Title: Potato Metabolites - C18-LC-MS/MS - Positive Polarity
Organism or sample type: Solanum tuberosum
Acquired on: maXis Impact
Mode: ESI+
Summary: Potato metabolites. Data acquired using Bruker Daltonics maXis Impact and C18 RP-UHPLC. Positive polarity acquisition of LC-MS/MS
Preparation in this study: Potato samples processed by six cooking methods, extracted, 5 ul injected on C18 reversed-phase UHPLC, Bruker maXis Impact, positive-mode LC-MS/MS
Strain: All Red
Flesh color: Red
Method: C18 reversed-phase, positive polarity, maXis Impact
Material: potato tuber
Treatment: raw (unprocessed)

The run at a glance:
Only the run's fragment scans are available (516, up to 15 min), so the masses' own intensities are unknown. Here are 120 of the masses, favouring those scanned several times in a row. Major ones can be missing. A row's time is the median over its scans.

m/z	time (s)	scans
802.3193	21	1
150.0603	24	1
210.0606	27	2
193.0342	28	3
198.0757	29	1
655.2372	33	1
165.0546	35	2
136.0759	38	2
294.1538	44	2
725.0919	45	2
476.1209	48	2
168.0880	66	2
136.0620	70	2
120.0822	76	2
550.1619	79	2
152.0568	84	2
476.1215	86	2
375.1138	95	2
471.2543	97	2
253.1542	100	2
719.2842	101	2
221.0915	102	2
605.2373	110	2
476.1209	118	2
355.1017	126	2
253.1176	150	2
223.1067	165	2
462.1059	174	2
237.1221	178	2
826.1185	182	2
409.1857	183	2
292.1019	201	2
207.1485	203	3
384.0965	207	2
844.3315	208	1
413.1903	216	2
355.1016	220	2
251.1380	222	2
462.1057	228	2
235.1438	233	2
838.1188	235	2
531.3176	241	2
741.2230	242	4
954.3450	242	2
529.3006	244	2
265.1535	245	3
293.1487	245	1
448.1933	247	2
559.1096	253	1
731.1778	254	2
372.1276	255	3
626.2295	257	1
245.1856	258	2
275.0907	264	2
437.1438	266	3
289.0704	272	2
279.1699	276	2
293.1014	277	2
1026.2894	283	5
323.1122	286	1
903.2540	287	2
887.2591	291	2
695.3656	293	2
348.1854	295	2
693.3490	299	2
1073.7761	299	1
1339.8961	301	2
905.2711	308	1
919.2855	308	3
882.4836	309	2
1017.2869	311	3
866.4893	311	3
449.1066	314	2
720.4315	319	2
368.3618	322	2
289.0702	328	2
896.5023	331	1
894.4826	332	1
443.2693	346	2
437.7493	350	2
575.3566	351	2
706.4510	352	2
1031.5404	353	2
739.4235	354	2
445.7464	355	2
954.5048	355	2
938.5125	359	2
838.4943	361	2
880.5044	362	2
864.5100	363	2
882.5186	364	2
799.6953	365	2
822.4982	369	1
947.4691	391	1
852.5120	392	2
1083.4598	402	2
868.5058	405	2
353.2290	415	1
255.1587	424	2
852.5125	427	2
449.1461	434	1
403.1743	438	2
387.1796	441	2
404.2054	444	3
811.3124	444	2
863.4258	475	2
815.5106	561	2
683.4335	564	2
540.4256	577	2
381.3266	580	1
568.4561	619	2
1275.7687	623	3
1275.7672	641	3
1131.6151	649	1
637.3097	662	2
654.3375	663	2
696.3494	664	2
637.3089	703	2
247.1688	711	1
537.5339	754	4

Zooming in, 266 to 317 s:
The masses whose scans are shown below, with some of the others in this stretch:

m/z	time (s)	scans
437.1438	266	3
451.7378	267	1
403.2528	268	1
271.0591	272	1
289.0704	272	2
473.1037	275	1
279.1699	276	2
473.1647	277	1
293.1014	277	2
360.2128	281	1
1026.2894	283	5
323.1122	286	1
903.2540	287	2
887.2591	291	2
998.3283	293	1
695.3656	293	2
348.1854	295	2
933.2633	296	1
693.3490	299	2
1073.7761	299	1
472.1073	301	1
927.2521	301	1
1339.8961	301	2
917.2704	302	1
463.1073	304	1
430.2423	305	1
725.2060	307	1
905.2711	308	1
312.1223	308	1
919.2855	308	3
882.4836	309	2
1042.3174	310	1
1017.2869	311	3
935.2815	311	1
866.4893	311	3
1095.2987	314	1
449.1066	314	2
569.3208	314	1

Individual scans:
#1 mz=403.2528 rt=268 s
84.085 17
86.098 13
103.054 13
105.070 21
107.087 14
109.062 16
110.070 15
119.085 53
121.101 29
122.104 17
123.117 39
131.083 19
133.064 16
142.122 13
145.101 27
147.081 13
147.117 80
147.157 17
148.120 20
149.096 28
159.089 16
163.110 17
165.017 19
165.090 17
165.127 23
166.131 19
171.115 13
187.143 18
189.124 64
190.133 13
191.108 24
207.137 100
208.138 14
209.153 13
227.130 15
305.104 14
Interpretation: Fragments with one fitting formula: 147.117 C11H15+, 145.101 C11H13+, 123.117 C9H15+, 121.101 C9H13+, 119.085 C9H11+, 105.070 C8H9+, 103.054 C8H7+.

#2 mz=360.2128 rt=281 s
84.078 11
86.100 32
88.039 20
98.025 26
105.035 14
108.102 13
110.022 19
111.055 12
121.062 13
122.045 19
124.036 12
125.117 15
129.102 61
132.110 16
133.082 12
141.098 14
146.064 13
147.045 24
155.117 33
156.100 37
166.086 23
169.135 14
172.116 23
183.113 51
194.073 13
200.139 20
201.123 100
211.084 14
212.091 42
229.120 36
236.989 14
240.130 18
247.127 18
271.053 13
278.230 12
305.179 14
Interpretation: Best ion formula, uncertain: C16H30N3O6+. This spectrum alone may not be enough to confirm it. (p = 0.65).
Fragment ions:
  88.039: C3H6NO2+
  98.025: C4H4NO2+
  111.055: C5H7N2O+
  121.062: C6H7N3+•
  122.045: C3H8NO4+
  129.102: C6H13N2O+
  147.045: C9H7O2+
  155.117: C8H15N2O+
  166.086: C9H12NO2+
  183.113: C9H15N2O2+
  194.073: C14H10O+•
  200.139: C9H18N3O2+
  201.123: C9H17N2O3+
  211.084: C10H13NO4+•
  212.091: C10H14NO4+
  229.120: C13H15N3O+•

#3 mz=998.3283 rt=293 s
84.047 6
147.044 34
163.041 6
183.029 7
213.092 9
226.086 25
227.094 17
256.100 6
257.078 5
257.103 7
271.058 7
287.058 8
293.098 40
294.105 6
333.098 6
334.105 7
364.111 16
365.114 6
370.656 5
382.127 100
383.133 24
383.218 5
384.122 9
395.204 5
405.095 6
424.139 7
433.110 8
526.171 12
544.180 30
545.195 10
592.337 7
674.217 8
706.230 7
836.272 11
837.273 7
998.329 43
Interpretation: Best ion formula, uncertain: C48H56NO22+. Another ion of the same compound would help confirm this. (p = 0.54).
Fragment ions:
  147.044: C9H7O2+
  183.029: C8H7O5+
  226.086: C14H12NO2+
  227.094: C14H13NO2+•
  257.103: C12H17O6+
  293.098: C22H13O+
  333.098: C17H17O7+
  382.127: C21H20NO6+
  384.122: C24H18NO4+
  395.204: C21H31O7+
  405.095: C23H17O7+
  424.139: C23H22NO7+
  674.217: C25H40NO20+
  836.272: C42H46NO17+
  837.273: C46H45O15+
  998.329: precursor

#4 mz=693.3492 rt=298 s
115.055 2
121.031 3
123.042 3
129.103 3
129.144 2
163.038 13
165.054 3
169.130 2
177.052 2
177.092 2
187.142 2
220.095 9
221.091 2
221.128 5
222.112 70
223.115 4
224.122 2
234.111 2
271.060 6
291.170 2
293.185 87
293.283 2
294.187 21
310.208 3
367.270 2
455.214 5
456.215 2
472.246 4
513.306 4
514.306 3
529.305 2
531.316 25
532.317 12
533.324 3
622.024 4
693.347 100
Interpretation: [M+H]+ of C37H48N4O9, probably O=C(C=Cc1ccc(O)c(O)c1)NCCCN(CCCCNCCCNC(=O)CCc1ccc(O)c(O)c1)C(=O)CCc1ccc(O)c(O)c1. (p = 0.72). Class: Phenols.
Chance of each structure for C37H48N4O9 [M+H]+:
  0.72 O=C(C=Cc1ccc(O)c(O)c1)NCCCN(CCCCNCCCNC(=O)CCc1ccc(O)c(O)c1)C(=O)CCc1ccc(O)c(O)c1
  0.28 not listed
Fragment ions:
  163.038: C9H7O3+ caffeoyl acylium
  221.128: C12H17N2O2+
  222.112: C12H16NO3+
  293.185: C16H25N2O3+
  455.214: C20H31N4O8+
  531.316: C28H43N4O6+
  693.347: precursor

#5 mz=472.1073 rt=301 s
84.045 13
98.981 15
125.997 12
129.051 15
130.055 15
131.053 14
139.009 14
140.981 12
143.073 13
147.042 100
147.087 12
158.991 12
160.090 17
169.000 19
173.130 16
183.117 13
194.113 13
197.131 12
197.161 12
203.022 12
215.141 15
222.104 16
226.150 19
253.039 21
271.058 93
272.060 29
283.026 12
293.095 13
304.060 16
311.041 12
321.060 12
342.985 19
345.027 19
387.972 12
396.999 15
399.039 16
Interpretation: Fragments with one fitting formula: 84.045 C4H6NO+.

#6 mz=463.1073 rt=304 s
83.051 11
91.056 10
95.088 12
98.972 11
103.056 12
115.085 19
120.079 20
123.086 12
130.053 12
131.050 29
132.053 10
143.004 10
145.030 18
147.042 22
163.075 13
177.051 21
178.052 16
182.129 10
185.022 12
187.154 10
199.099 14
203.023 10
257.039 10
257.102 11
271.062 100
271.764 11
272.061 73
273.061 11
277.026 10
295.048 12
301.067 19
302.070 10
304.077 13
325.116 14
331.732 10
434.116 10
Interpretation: Fragments with one fitting formula: 115.085 C5H11N2O+.

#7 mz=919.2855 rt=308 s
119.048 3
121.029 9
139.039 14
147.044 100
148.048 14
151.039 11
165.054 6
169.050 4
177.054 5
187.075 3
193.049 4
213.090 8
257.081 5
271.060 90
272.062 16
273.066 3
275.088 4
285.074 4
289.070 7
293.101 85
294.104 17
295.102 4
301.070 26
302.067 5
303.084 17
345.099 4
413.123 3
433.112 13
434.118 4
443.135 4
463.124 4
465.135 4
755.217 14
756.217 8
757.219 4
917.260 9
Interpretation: Likely formula C43H50O22 ([M+H]+, ion C43H51O22+). (p = 0.82).
Fragment ions:
  121.029: C7H5O2+
  139.039: C7H7O3+
  147.044: C9H7O2+
  151.039: C8H7O3+
  165.054: C9H9O3+
  177.054: C10H9O3+
  213.090: C14H13O2+
  257.081: C15H13O4+
  271.060: C15H11O5+
  285.074: C16H13O5+
  289.070: C15H13O6+
  293.101: C15H17O6+
  301.070: C16H13O6+
  303.084: C16H15O6+
  433.112: C21H21O10+
  443.135: C23H23O9+
  465.135: C29H21O6+
  755.217: C37H39O17+

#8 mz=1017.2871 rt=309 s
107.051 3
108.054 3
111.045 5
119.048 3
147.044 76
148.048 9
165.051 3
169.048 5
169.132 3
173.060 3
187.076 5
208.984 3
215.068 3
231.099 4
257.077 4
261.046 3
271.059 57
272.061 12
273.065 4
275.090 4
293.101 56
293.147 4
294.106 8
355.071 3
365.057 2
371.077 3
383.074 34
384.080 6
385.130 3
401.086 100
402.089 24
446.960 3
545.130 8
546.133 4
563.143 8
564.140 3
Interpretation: Best ion formula, uncertain: C47H53O25+. (p = 0.66).
Fragment ions:
  111.045: C6H7O2+
  147.044: C9H7O2+
  187.076: C12H11O2+
  271.059: C15H11O5+
  293.101: C15H17O6+
  383.074: C20H15O8+
  401.086: C20H17O9+

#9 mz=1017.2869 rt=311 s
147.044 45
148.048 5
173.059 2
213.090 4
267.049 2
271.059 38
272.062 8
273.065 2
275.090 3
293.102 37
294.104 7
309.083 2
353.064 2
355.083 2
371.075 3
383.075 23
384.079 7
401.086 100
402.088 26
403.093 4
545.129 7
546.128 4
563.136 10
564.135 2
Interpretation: Best ion formula, uncertain: C47H53O25+. (p = 0.66).
Fragment ions:
  147.044: C9H7O2+
  213.090: C14H13O2+
  271.059: C15H11O5+
  293.102: C15H17O6+
  383.075: C20H15O8+
  401.086: C20H17O9+

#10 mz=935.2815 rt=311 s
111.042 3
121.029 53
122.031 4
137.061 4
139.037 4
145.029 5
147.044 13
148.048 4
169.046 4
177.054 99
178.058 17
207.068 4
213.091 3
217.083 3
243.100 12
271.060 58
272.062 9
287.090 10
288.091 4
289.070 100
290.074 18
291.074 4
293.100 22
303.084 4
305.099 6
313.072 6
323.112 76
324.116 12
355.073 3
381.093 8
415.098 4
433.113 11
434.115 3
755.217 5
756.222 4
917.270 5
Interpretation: Likely formula C43H50O23 ([M+H]+, ion C43H51O23+). (p = 0.90).
Chance of each structure for C43H50O23 [M+H]+:
  0.16 COc1cc(C=CC(=O)OC2C(C)OC(OCC3OC(OC4=C(c5ccc(O)c(O)c5)OC5=CC(O)C=C(OC6OC(CO)C(O)C(O)C6O)C5=C4)C(O)C(O)C3O)C(O)C2O)ccc1O (in silico)
  0.84 not listed
Fragment ions:
  121.029: C7H5O2+
  145.029: C9H5O2+
  147.044: C9H7O2+
  177.054: C10H9O3+
  243.100: C15H15O3+
  271.060: C15H11O5+
  287.090: C16H15O5+
  289.070: C15H13O6+
  293.100: C15H17O6+
  313.072: C17H13O6+
  323.112: C16H19O7+
  415.098: C28H15O4+
  433.113: C21H21O10+
  755.217: C37H39O17+
  917.270: C43H49O22+ loss of H2O

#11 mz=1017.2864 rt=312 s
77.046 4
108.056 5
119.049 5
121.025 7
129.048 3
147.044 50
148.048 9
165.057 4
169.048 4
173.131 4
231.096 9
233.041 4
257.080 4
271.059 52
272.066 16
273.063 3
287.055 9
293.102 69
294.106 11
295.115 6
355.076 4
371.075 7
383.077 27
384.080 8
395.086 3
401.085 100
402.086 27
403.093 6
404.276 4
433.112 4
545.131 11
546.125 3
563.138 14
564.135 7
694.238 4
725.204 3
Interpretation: Best ion formula, uncertain: C47H53O25+. (p = 0.66).
Fragment ions:
  119.049: C8H7O+
  147.044: C9H7O2+
  169.048: C8H9O4+
  257.080: C15H13O4+
  271.059: C15H11O5+
  272.066: C15H12O5+•
  287.055: C15H11O6+
  293.102: C15H17O6+
  371.075: C19H15O8+
  383.077: C20H15O8+
  401.085: C20H17O9+
  433.112: C21H21O10+
  563.138: C26H27O14+

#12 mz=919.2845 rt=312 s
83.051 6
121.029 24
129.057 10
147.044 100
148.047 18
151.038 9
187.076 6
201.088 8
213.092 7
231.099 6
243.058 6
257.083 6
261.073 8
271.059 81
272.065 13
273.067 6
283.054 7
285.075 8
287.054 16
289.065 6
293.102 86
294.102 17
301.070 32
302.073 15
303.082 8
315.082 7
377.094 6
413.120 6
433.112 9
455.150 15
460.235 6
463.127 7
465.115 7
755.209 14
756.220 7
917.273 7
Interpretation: Likely formula C43H50O22 ([M+H]+, ion C43H51O22+). (p = 0.80).
Fragment ions:
  121.029: C7H5O2+
  147.044: C9H7O2+
  151.038: C8H7O3+
  187.076: C12H11O2+
  213.092: C14H13O2+
  271.059: C15H11O5+
  285.075: C16H13O5+
  287.054: C15H11O6+
  293.102: C15H17O6+
  294.102: C22H14O+•
  301.070: C16H13O6+
  413.120: C22H21O8+
  433.112: C21H21O10+
  455.150: C28H23O6+
  463.127: C15H27O16+
  465.115: C25H21O9+

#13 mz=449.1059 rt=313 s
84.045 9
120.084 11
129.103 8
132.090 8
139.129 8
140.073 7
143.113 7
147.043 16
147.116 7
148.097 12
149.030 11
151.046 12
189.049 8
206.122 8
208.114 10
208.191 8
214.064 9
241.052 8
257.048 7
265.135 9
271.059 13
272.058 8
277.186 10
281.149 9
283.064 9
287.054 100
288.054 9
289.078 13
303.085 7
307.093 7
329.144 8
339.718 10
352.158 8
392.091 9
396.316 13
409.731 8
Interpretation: Composition C21H21O11+; not identified further. A better scan would help confirm this. (p = 0.96).
Fragment ions:
  147.043: C9H7O2+
  147.116: C11H15+
  271.059: C15H11O5+
  287.054: C15H11O6+
  303.085: C16H15O6+

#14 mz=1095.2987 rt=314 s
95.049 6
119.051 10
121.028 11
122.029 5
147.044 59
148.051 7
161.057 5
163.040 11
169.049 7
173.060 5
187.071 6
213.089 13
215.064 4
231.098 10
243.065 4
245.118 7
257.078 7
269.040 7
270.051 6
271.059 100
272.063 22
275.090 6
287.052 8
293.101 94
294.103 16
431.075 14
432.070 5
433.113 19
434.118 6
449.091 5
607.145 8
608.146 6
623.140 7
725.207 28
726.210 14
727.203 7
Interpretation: Likely formula C52H55O26 ([M]+, ion C52H55O26+). A better scan would help confirm this. (p = 0.71).
Fragment ions:
  95.049: C6H7O+
  121.028: C7H5O2+
  147.044: C9H7O2+
  169.049: C8H9O4+
  173.060: C11H9O2+
  243.065: C14H11O4+
  245.118: C15H17O3+
  271.059: C15H11O5+
  275.090: C15H15O5+
  293.101: C15H17O6+
  431.075: C24H15O8+
  433.113: C21H21O10+
  449.091: C17H21O14+
  607.145: C31H27O13+
  623.140: C31H27O14+
  725.207: C36H37O16+

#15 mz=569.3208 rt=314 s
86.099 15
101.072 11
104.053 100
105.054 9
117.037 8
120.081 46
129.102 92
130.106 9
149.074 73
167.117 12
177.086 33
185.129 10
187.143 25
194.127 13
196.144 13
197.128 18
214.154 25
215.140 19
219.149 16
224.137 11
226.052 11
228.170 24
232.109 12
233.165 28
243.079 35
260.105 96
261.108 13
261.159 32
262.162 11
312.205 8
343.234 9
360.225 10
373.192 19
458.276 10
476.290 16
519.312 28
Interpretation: Fragments with one fitting formula: 120.081 C8H10N+, 101.072 C4H9N2O+.

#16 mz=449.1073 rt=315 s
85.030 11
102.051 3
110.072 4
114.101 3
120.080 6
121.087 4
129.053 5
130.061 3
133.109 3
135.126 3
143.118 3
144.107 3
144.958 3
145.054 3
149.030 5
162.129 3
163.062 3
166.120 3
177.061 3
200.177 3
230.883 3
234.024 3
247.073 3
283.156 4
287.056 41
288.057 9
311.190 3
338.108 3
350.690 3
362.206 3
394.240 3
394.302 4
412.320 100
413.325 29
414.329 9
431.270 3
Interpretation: Composition C21H21O11+; not identified further. Much of the strong signal is not assigned to this ion.

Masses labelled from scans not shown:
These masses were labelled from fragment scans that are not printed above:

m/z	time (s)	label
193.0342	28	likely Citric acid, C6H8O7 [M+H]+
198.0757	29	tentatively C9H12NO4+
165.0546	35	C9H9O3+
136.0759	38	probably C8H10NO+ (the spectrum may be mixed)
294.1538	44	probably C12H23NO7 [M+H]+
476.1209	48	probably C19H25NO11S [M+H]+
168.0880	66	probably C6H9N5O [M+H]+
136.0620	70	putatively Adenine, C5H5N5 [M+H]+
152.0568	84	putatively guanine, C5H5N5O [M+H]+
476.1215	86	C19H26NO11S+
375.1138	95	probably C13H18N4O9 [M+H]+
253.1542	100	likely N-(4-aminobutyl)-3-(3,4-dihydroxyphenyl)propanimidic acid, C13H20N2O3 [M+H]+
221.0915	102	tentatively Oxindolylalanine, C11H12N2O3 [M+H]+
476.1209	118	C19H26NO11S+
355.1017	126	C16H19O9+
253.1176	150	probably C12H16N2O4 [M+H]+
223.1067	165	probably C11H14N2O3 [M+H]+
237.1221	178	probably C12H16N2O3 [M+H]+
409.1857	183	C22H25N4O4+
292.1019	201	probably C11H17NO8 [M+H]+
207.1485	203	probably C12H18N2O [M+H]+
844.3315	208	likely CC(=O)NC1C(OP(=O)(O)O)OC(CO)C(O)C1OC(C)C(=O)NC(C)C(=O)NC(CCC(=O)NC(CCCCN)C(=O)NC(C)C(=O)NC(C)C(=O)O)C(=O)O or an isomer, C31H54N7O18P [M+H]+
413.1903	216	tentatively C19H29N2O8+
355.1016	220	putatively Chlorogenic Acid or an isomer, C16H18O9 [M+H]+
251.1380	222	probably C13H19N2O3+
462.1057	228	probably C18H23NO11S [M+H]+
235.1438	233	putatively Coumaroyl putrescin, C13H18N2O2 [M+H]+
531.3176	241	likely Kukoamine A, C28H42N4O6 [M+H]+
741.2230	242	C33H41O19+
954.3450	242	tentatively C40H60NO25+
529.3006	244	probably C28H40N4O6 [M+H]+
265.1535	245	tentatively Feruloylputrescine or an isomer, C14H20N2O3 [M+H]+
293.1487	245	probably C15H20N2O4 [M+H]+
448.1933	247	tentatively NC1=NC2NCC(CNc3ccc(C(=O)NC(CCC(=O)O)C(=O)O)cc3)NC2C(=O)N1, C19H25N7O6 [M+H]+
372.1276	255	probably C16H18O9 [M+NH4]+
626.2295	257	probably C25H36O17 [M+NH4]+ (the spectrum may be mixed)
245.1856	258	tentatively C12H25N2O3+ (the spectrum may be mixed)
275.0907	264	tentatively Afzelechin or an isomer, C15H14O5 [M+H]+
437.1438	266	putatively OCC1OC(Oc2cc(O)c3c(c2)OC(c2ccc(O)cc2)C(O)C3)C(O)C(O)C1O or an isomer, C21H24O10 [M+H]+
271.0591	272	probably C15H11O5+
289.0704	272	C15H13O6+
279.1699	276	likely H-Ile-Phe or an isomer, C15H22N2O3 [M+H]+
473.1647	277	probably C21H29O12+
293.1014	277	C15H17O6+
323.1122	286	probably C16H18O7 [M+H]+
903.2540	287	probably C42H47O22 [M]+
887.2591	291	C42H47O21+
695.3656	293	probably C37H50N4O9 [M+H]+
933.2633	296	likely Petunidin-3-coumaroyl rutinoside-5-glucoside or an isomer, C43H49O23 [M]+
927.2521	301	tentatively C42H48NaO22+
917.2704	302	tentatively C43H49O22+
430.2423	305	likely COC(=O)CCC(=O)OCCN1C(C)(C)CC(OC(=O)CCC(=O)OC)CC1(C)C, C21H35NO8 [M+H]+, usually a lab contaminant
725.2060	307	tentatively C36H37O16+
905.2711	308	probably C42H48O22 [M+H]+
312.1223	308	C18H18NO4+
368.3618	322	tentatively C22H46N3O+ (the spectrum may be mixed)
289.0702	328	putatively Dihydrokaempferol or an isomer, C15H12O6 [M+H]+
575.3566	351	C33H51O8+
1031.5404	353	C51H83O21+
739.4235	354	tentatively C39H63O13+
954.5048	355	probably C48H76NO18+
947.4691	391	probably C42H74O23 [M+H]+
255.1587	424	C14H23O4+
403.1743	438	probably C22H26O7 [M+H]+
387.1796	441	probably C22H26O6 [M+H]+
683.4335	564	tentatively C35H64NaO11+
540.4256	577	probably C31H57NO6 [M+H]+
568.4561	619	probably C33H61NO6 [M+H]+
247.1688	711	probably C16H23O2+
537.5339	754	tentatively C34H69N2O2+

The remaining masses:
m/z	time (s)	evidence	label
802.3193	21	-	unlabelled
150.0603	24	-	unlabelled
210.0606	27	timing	probably [M+NH4]+ of the molecule that gives 193.0342 (likely Citric acid)
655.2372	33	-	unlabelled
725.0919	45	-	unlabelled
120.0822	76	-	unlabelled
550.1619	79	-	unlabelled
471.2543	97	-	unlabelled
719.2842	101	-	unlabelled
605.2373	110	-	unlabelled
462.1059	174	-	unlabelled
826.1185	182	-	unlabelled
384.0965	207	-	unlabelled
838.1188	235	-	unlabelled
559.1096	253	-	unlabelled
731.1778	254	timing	probably [2M+Na]+ of the molecule that gives 372.1276 (C16H18O9)
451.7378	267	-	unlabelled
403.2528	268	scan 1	unlabelled
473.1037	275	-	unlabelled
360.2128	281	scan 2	tentatively C16H30N3O6+
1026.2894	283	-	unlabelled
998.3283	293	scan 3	tentatively C48H56NO22+
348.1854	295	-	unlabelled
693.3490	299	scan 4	likely O=C(C=Cc1ccc(O)c(O)c1)NCCCN(CCCCNCCCNC(=O)CCc1ccc(O)c(O)c1)C(=O)CCc1ccc(O)c(O)c1, C37H48N4O9 [M+H]+
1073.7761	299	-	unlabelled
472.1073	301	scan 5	unlabelled
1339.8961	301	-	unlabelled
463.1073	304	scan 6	unlabelled
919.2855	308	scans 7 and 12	probably C43H50O22 [M+H]+
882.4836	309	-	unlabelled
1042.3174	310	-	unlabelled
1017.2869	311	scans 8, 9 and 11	tentatively C47H53O25+
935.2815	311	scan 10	probably C43H50O23 [M+H]+
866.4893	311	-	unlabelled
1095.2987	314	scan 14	probably C52H55O26 [M]+
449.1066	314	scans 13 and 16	probably C21H21O11+
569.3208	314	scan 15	unlabelled
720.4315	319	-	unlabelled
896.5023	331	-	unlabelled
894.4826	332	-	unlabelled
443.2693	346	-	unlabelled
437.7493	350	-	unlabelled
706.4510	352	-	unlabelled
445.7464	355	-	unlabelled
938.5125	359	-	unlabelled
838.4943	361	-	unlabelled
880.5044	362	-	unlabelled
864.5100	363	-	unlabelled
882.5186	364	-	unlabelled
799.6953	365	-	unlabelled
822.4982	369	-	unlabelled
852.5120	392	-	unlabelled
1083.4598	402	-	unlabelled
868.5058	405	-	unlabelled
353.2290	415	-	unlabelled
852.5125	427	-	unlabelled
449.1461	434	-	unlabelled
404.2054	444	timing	probably [M+NH4]+ of the molecule that gives 387.1796 (C22H26O6)
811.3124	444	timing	probably [2M+K]+ of the molecule that gives 387.1796 (C22H26O6)
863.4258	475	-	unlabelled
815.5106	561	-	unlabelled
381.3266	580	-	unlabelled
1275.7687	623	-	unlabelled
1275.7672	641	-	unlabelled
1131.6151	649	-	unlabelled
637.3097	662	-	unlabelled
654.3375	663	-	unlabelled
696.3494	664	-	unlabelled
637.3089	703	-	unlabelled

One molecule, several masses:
- At 28 s, 2 masses probably come from one molecule, likely Citric acid (C6H8O7): 193.0342 [M+H]+ and 210.0606 [M+NH4]+.
- At 255 s, 2 masses probably come from one molecule, C16H18O9: 372.1276 [M+NH4]+ and 731.1778 [2M+Na]+.
- At 441 s, 3 masses probably come from one molecule, C22H26O6: 387.1796 [M+H]+, 404.2054 [M+NH4]+ and 811.3124 [2M+K]+.